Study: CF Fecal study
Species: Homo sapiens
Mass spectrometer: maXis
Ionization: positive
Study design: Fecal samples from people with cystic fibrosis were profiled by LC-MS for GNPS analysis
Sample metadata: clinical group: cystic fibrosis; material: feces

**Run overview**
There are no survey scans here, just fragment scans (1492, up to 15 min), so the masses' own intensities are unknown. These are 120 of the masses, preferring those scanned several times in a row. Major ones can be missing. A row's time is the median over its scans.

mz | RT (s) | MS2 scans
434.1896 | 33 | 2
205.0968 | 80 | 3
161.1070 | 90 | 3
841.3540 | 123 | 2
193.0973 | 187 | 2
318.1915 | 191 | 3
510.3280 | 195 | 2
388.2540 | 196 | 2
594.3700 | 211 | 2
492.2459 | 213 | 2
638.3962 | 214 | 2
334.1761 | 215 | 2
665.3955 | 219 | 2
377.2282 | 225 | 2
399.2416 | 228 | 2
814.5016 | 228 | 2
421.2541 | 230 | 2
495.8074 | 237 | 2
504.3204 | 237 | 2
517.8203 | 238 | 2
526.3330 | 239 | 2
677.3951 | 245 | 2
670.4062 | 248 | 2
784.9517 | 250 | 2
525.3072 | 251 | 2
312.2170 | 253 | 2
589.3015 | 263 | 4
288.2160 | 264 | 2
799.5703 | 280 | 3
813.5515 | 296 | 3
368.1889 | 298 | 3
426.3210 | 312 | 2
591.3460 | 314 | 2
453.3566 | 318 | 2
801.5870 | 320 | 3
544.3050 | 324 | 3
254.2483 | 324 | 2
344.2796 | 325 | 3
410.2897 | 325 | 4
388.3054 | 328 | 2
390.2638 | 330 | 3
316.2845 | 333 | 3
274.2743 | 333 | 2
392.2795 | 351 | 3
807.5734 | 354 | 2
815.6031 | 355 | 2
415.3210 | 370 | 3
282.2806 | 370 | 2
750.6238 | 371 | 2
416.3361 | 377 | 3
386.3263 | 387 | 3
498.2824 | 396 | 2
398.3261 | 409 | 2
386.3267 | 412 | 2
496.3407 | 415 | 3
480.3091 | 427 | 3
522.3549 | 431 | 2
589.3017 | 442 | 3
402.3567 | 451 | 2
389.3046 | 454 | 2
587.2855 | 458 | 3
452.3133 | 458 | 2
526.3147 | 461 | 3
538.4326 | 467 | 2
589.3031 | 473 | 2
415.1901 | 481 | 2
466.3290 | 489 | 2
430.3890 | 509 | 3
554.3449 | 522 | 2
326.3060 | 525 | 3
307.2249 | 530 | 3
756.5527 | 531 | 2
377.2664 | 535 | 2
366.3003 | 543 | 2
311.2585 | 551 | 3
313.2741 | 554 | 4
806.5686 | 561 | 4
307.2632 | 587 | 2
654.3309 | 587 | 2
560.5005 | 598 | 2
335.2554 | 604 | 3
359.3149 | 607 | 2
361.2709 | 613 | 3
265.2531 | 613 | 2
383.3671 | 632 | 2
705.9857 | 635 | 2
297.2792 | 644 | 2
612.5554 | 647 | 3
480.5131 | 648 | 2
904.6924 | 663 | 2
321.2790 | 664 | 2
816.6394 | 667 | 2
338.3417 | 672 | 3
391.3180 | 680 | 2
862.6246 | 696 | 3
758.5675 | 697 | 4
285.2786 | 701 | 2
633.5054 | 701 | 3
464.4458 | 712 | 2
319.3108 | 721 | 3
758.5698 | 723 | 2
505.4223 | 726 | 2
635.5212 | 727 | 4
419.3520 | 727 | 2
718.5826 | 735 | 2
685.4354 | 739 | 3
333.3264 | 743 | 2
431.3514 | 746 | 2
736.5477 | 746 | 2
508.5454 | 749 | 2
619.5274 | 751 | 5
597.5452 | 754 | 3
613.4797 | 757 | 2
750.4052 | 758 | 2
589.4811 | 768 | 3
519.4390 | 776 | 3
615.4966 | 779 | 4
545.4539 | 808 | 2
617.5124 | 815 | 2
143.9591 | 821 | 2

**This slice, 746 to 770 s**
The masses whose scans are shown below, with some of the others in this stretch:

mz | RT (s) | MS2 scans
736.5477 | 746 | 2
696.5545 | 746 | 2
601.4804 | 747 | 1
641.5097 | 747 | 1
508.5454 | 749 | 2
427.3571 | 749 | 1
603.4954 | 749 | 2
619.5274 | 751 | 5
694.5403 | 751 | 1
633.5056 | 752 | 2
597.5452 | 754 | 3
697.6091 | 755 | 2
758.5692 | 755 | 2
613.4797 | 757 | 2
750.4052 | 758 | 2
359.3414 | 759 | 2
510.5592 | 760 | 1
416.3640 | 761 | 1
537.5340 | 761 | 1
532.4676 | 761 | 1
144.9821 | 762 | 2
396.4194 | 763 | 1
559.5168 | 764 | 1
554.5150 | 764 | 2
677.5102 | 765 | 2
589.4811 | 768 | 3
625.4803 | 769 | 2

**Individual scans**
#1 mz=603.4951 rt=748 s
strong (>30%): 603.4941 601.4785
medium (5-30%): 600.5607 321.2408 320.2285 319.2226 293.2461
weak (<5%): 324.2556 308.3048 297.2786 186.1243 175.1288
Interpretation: Ion formula probably C36H68NaO5+. This scan alone may not settle the call.

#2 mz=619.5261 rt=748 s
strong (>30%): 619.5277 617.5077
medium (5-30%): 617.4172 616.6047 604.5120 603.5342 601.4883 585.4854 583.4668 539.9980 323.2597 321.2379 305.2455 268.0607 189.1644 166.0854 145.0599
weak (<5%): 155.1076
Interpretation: Ion formula probably C39H71O5+. This scan alone may not settle the call.

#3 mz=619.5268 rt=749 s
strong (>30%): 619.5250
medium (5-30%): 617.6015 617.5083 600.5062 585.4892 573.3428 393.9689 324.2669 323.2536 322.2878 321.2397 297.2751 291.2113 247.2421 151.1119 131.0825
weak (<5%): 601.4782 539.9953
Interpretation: Ion formula probably C39H71O5+. This scan alone may not settle the call.

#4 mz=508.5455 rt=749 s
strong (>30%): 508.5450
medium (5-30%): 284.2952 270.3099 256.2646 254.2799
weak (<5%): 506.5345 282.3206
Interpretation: C34H70NO+; most likely C34H69NO as [M+H]+. No structure assigned.

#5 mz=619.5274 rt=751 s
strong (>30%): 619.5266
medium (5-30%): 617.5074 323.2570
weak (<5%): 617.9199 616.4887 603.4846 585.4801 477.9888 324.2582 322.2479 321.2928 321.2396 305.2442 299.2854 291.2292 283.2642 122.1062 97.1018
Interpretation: Ion formula probably C37H72NaO5+. (p = 0.53).
Annotated peaks:
  m/z 619.5266 C37H72NaO5+ (precursor)
  m/z 305.2442 C18H34NaO2+
  m/z 283.2642 C18H35O2+
  m/z 97.1018 C7H13+

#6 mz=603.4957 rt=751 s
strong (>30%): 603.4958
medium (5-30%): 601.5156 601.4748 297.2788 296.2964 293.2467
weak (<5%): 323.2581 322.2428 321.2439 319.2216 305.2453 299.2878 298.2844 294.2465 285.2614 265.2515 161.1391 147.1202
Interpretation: Composition C36H68NaO5+; not identified further. Another ion of the same compound would help confirm this.

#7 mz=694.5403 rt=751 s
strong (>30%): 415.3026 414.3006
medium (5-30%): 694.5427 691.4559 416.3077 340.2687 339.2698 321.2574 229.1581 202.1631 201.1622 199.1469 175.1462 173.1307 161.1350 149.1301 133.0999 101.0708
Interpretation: [M+H-H2O]+ of C44H73NO6; a weak lead is CCCCCC=CCC=CCCCCCCCC(=O)OC1CCC2(C)C(CCC3C2CC(O)C2(C)C(C(C)CCC(=O)NCC(=O)O)CCC32)C1 or something close to it. (p = 0.53).
Annotated peaks:
  m/z 694.5427 C44H72NO5+ (precursor)
  m/z 414.3006 C26H40NO3+
  m/z 339.2698 C24H35O+
  m/z 321.2574 C24H33+
  m/z 229.1581 C16H21O+
  m/z 201.1622 C15H21+
  m/z 199.1469 C15H19+
  m/z 133.0999 C10H13+

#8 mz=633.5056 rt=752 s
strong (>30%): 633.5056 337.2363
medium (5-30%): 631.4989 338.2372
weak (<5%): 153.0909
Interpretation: Ion formula probably C37H70NaO6+. This scan alone may not settle the call. (p = 0.66).
Annotated peaks:
  m/z 633.5056 C37H70NaO6+ (precursor)
  m/z 153.0909 C9H13O2+

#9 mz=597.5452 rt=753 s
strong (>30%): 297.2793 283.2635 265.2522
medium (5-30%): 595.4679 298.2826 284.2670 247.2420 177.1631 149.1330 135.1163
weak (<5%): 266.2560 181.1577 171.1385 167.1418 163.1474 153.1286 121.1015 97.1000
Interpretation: C37H73O5+; most likely C37H72O5 as [M+H]+. No structure assigned. (p = 0.92).
Possible structures for C37H72O5 [M+H]+ (probability):
  0.10 (18-methoxy-18-oxooctadecan-7-yl) 12-hydroxyoctadecanoate, CCCCCCC(O)CCCCCCCCCCC(=O)OC(CCCCCC)CCCCCCCCCCC(=O)OC
  0.03 CCCCCCCCC(CCCCCCCCC(=O)OC)OC(=O)CCCCCCCCCCC(O)CCCCCC (in silico)
  0.87 something else
Annotated peaks:
  m/z 297.2793 C19H37O2+
  m/z 283.2635 C18H35O2+
  m/z 265.2522 C18H33O+
  m/z 247.2420 C18H31+
  m/z 181.1577 C12H21O+
  m/z 177.1631 C13H21+
  m/z 163.1474 C12H19+
  m/z 149.1330 C11H17+
  m/z 135.1163 C10H15+

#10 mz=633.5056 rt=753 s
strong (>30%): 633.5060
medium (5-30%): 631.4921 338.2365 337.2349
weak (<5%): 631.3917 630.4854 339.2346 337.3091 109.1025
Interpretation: Ion formula probably C37H70NaO6+. This scan alone may not settle the call. (p = 0.64)

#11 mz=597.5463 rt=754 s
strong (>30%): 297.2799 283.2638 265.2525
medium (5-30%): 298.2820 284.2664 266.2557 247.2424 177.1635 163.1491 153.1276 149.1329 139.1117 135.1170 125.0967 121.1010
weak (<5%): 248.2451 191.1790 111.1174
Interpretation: C37H73O5+; most likely C37H72O5 as [M+H]+. No structure assigned. (p = 0.92).
Possible structures for C37H72O5 [M+H]+ (probability):
  0.10 (18-methoxy-18-oxooctadecan-7-yl) 12-hydroxyoctadecanoate, CCCCCCC(O)CCCCCCCCCCC(=O)OC(CCCCCC)CCCCCCCCCCC(=O)OC
  0.03 CCCCCCCCC(CCCCCCCCC(=O)OC)OC(=O)CCCCCCCCCCC(O)CCCCCC (in silico)
  0.87 something else
Annotated peaks:
  m/z 297.2799 C19H37O2+
  m/z 283.2638 C18H35O2+
  m/z 265.2525 C18H33O+
  m/z 247.2424 C18H31+
  m/z 191.1790 C14H23+
  m/z 177.1635 C13H21+
  m/z 163.1491 C12H19+
  m/z 153.1276 C10H17O+
  m/z 149.1329 C11H17+
  m/z 139.1117 C9H15O+
  m/z 135.1170 C10H15+
  m/z 125.0967 C8H13O+
  m/z 121.1010 C9H13+
  m/z 111.1174 C8H15+

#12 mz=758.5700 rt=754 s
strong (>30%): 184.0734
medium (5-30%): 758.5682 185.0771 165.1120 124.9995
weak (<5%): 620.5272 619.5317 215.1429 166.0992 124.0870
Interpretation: Fragments are those of a phosphatidylcholine. Mass fits PC 34:2, C42H80NO8P, as [M+H]+. Only the total of carbons and double bonds is known.
Annotated peaks:
  m/z 758.5682 C42H81NO8P+ (precursor)
  m/z 184.0734 C5H15NO4P+
  m/z 165.1120 C7H17O4+
  m/z 124.9995 C2H6O4P+

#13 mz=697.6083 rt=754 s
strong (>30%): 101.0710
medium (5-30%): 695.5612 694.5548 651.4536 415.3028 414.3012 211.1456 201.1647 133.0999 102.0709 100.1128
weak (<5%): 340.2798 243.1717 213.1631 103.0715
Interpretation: Small ions: 101.0710 C4H9N2O+, 100.1128 C6H14N+. Formula: undetermined. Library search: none.

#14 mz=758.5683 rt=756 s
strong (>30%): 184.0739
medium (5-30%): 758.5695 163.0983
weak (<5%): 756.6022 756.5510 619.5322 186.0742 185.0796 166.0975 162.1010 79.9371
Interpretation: Level 3: PC 34:2 | C42H80NO8P | [M+H]+.
Annotated peaks:
  m/z 758.5695 C42H81NO8P+ (precursor)
  m/z 184.0739 C5H15NO4P+

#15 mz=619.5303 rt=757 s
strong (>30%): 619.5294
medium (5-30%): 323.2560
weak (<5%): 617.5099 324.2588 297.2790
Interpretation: Comes out with scan 9, and together they fit one molecule, C37H72O5, as [M+H]+ there and [M+Na]+ here. That would make the ion C37H72NaO5+.

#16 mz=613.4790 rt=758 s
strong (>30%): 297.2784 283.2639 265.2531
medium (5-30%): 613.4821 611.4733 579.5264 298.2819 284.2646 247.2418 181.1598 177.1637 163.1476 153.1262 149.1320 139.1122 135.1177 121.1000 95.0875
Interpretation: Small ions: 163.1476 C12H19+, 149.1320 C11H17+, 139.1122 C9H15O+, 135.1177 C10H15+. Tentative formulas, best first: C34H65N2O7+, score 0.22; C39H65O5+, score 0.15. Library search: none.

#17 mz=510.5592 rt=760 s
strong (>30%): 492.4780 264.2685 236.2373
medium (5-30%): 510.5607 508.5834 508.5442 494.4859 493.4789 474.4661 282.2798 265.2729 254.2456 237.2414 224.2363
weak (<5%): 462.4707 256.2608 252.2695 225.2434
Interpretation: Ion formula probably C34H72NO+. This scan alone may not settle the call.

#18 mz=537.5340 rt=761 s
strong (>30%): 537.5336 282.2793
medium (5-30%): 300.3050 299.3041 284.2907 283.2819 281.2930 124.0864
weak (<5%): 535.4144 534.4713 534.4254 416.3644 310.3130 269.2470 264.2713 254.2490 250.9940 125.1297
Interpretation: Tentative formulas, best first: C34H69N2O2+, score 0.48. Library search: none.

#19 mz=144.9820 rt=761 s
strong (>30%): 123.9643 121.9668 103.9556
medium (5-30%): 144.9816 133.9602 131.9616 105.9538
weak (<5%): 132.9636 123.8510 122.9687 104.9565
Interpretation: Likely inorganic or metal-containing ion. (p = 0.80)

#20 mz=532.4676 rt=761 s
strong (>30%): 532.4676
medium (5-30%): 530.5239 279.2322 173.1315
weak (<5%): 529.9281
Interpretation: Likely the lipid Cer 32:1;O2 (C32H63NO3, [M+Na]+). This scan alone may not settle the call. (p = 0.70).
Annotated peaks:
  m/z 532.4676 C32H63NNaO3+ (precursor)
  m/z 279.2322 C18H31O2+
  m/z 173.1315 C13H17+

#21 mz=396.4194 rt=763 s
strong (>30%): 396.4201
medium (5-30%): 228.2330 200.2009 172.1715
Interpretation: Ion formula probably C26H54NO+. (p = 0.77).
Possible structures for C26H53NO [M+H]+ (probability):
  0.16 N-tetradecyldodecanamide, CCCCCCCCCCCCCCNC(=O)CCCCCCCCCCC
  0.09 N-dodecyltetradecanamide, CCCCCCCCCCCCCC(=O)NCCCCCCCCCCCC
  0.75 something else
Annotated peaks:
  m/z 396.4201 C26H54NO+ (precursor)
  m/z 228.2330 C14H30NO+
  m/z 200.2009 C12H26NO+

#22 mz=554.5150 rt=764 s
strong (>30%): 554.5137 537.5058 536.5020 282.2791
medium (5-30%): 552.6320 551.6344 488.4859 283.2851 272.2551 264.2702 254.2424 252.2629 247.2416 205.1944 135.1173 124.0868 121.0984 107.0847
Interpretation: C34H68NO4+; most likely C34H67NO4 as [M+H]+. No structure assigned. (p = 0.96).
Annotated peaks:
  m/z 554.5137 C34H68NO4+ (precursor)
  m/z 536.5020 C34H66NO3+ loss of H2O
  m/z 282.2791 C18H36NO+
  m/z 264.2702 C18H34N+
  m/z 247.2416 C18H31+
  m/z 205.1944 C15H25+
  m/z 135.1173 C10H15+
  m/z 107.0847 C8H11+

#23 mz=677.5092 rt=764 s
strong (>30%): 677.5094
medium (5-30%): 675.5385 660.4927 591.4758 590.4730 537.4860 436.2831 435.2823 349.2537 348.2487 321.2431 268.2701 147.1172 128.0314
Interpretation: C37H70N2NaO7+; most likely C37H70N2O7 as [M+Na]+. No structure assigned. This scan alone may not settle the call. (p = 0.90).
Possible structures for C37H70N2O7 [M+Na]+ (probability):
  0.43 CC(C)CCCCCCCCCCCC(=O)OC(CCCCCCCCCCCC(C)C)CC(=O)NCC(=O)NC(CO)C(=O)O
  0.06 NAGlySer 15:0/17:0, CCCCCCCCCCCCCCC(=O)OC(CCCCCCCC)CCCCCCCC(=O)NCC(=O)NC(CO)C(=O)O
  0.04 CCCC(C)CCCCCCCCCC(CC(=O)NCC(=O)NC(CO)C(=O)O)OC(=O)CCCCCCCCCCCC(C)C
  0.47 something else
Annotated peaks:
  m/z 677.5094 C37H70N2NaO7+ (precursor)
  m/z 435.2823 C22H40N2NaO5+
  m/z 349.2537 C25H33O+
  m/z 348.2487 C19H35NNaO3+
  m/z 321.2431 C20H33O3+
  m/z 147.1172 C11H15+
  m/z 128.0314 C3H7NNaO3+

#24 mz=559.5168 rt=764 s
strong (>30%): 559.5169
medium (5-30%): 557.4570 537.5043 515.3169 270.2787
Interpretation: Composition C34H68N2NaO2+; not identified further. Another ion of the same compound would help confirm this.

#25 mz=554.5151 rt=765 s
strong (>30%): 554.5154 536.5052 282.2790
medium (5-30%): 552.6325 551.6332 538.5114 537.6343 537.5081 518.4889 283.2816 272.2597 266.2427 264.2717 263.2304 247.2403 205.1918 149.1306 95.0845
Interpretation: C34H68NO4+; most likely C34H67NO4 as [M+H]+. No structure assigned. (p = 0.95). Likely class: Sphingolipids.
Annotated peaks:
  m/z 554.5154 C34H68NO4+ (precursor)
  m/z 536.5052 C34H66NO3+ loss of H2O
  m/z 518.4889 C34H64NO2+ loss of 2 H2O
  m/z 282.2790 C18H36NO+
  m/z 272.2597 C16H34NO2+
  m/z 247.2403 C18H31+
  m/z 95.0845 C7H11+

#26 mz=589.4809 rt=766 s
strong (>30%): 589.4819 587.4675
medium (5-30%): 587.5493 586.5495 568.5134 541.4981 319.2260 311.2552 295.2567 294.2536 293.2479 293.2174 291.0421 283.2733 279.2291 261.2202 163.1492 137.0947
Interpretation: Ion formula probably C35H66NaO5+. This scan alone may not settle the call.

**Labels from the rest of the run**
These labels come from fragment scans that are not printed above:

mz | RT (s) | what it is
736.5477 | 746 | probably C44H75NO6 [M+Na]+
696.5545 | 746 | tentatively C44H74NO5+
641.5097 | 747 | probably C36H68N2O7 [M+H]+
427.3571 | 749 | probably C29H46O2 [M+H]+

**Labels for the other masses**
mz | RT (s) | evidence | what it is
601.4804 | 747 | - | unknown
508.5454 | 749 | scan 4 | probably C34H69NO [M+H]+
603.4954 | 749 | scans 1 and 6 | tentatively C36H68NaO5+
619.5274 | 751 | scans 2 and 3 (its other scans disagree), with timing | tentatively C39H71O5+, though it may just be [M+Na]+ of the molecule that gives 597.5452 (C37H72O5)
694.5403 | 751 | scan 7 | tentatively CCCCCC=CCC=CCCCCCCCC(=O)OC1CCC2(C)C(CCC3C2CC(O)C2(C)C(C(C)CCC(=O)NCC(=O)O)CCC32)C1 or an isomer, C44H73NO6 [M+H-H2O]+
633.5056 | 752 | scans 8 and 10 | tentatively C37H70NaO6+
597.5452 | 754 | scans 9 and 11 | probably C37H72O5 [M+H]+
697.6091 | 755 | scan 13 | unknown
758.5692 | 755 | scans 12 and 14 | PC 34:2, C42H80NO8P [M+H]+
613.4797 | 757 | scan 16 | unknown
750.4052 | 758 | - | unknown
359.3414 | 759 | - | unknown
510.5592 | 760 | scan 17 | tentatively C34H72NO+
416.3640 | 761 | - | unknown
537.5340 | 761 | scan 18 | unknown
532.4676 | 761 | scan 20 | likely Cer 32:1;O2, C32H63NO3 [M+Na]+
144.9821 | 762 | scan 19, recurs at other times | probably an inorganic or metal-containing ion (perhaps background, or a peak's tail)
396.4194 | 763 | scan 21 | tentatively C26H54NO+
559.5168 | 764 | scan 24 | probably C34H68N2NaO2+
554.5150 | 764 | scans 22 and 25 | probably C34H67NO4 [M+H]+
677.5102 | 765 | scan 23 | probably C37H70N2O7 [M+Na]+
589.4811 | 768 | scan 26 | tentatively C35H66NaO5+
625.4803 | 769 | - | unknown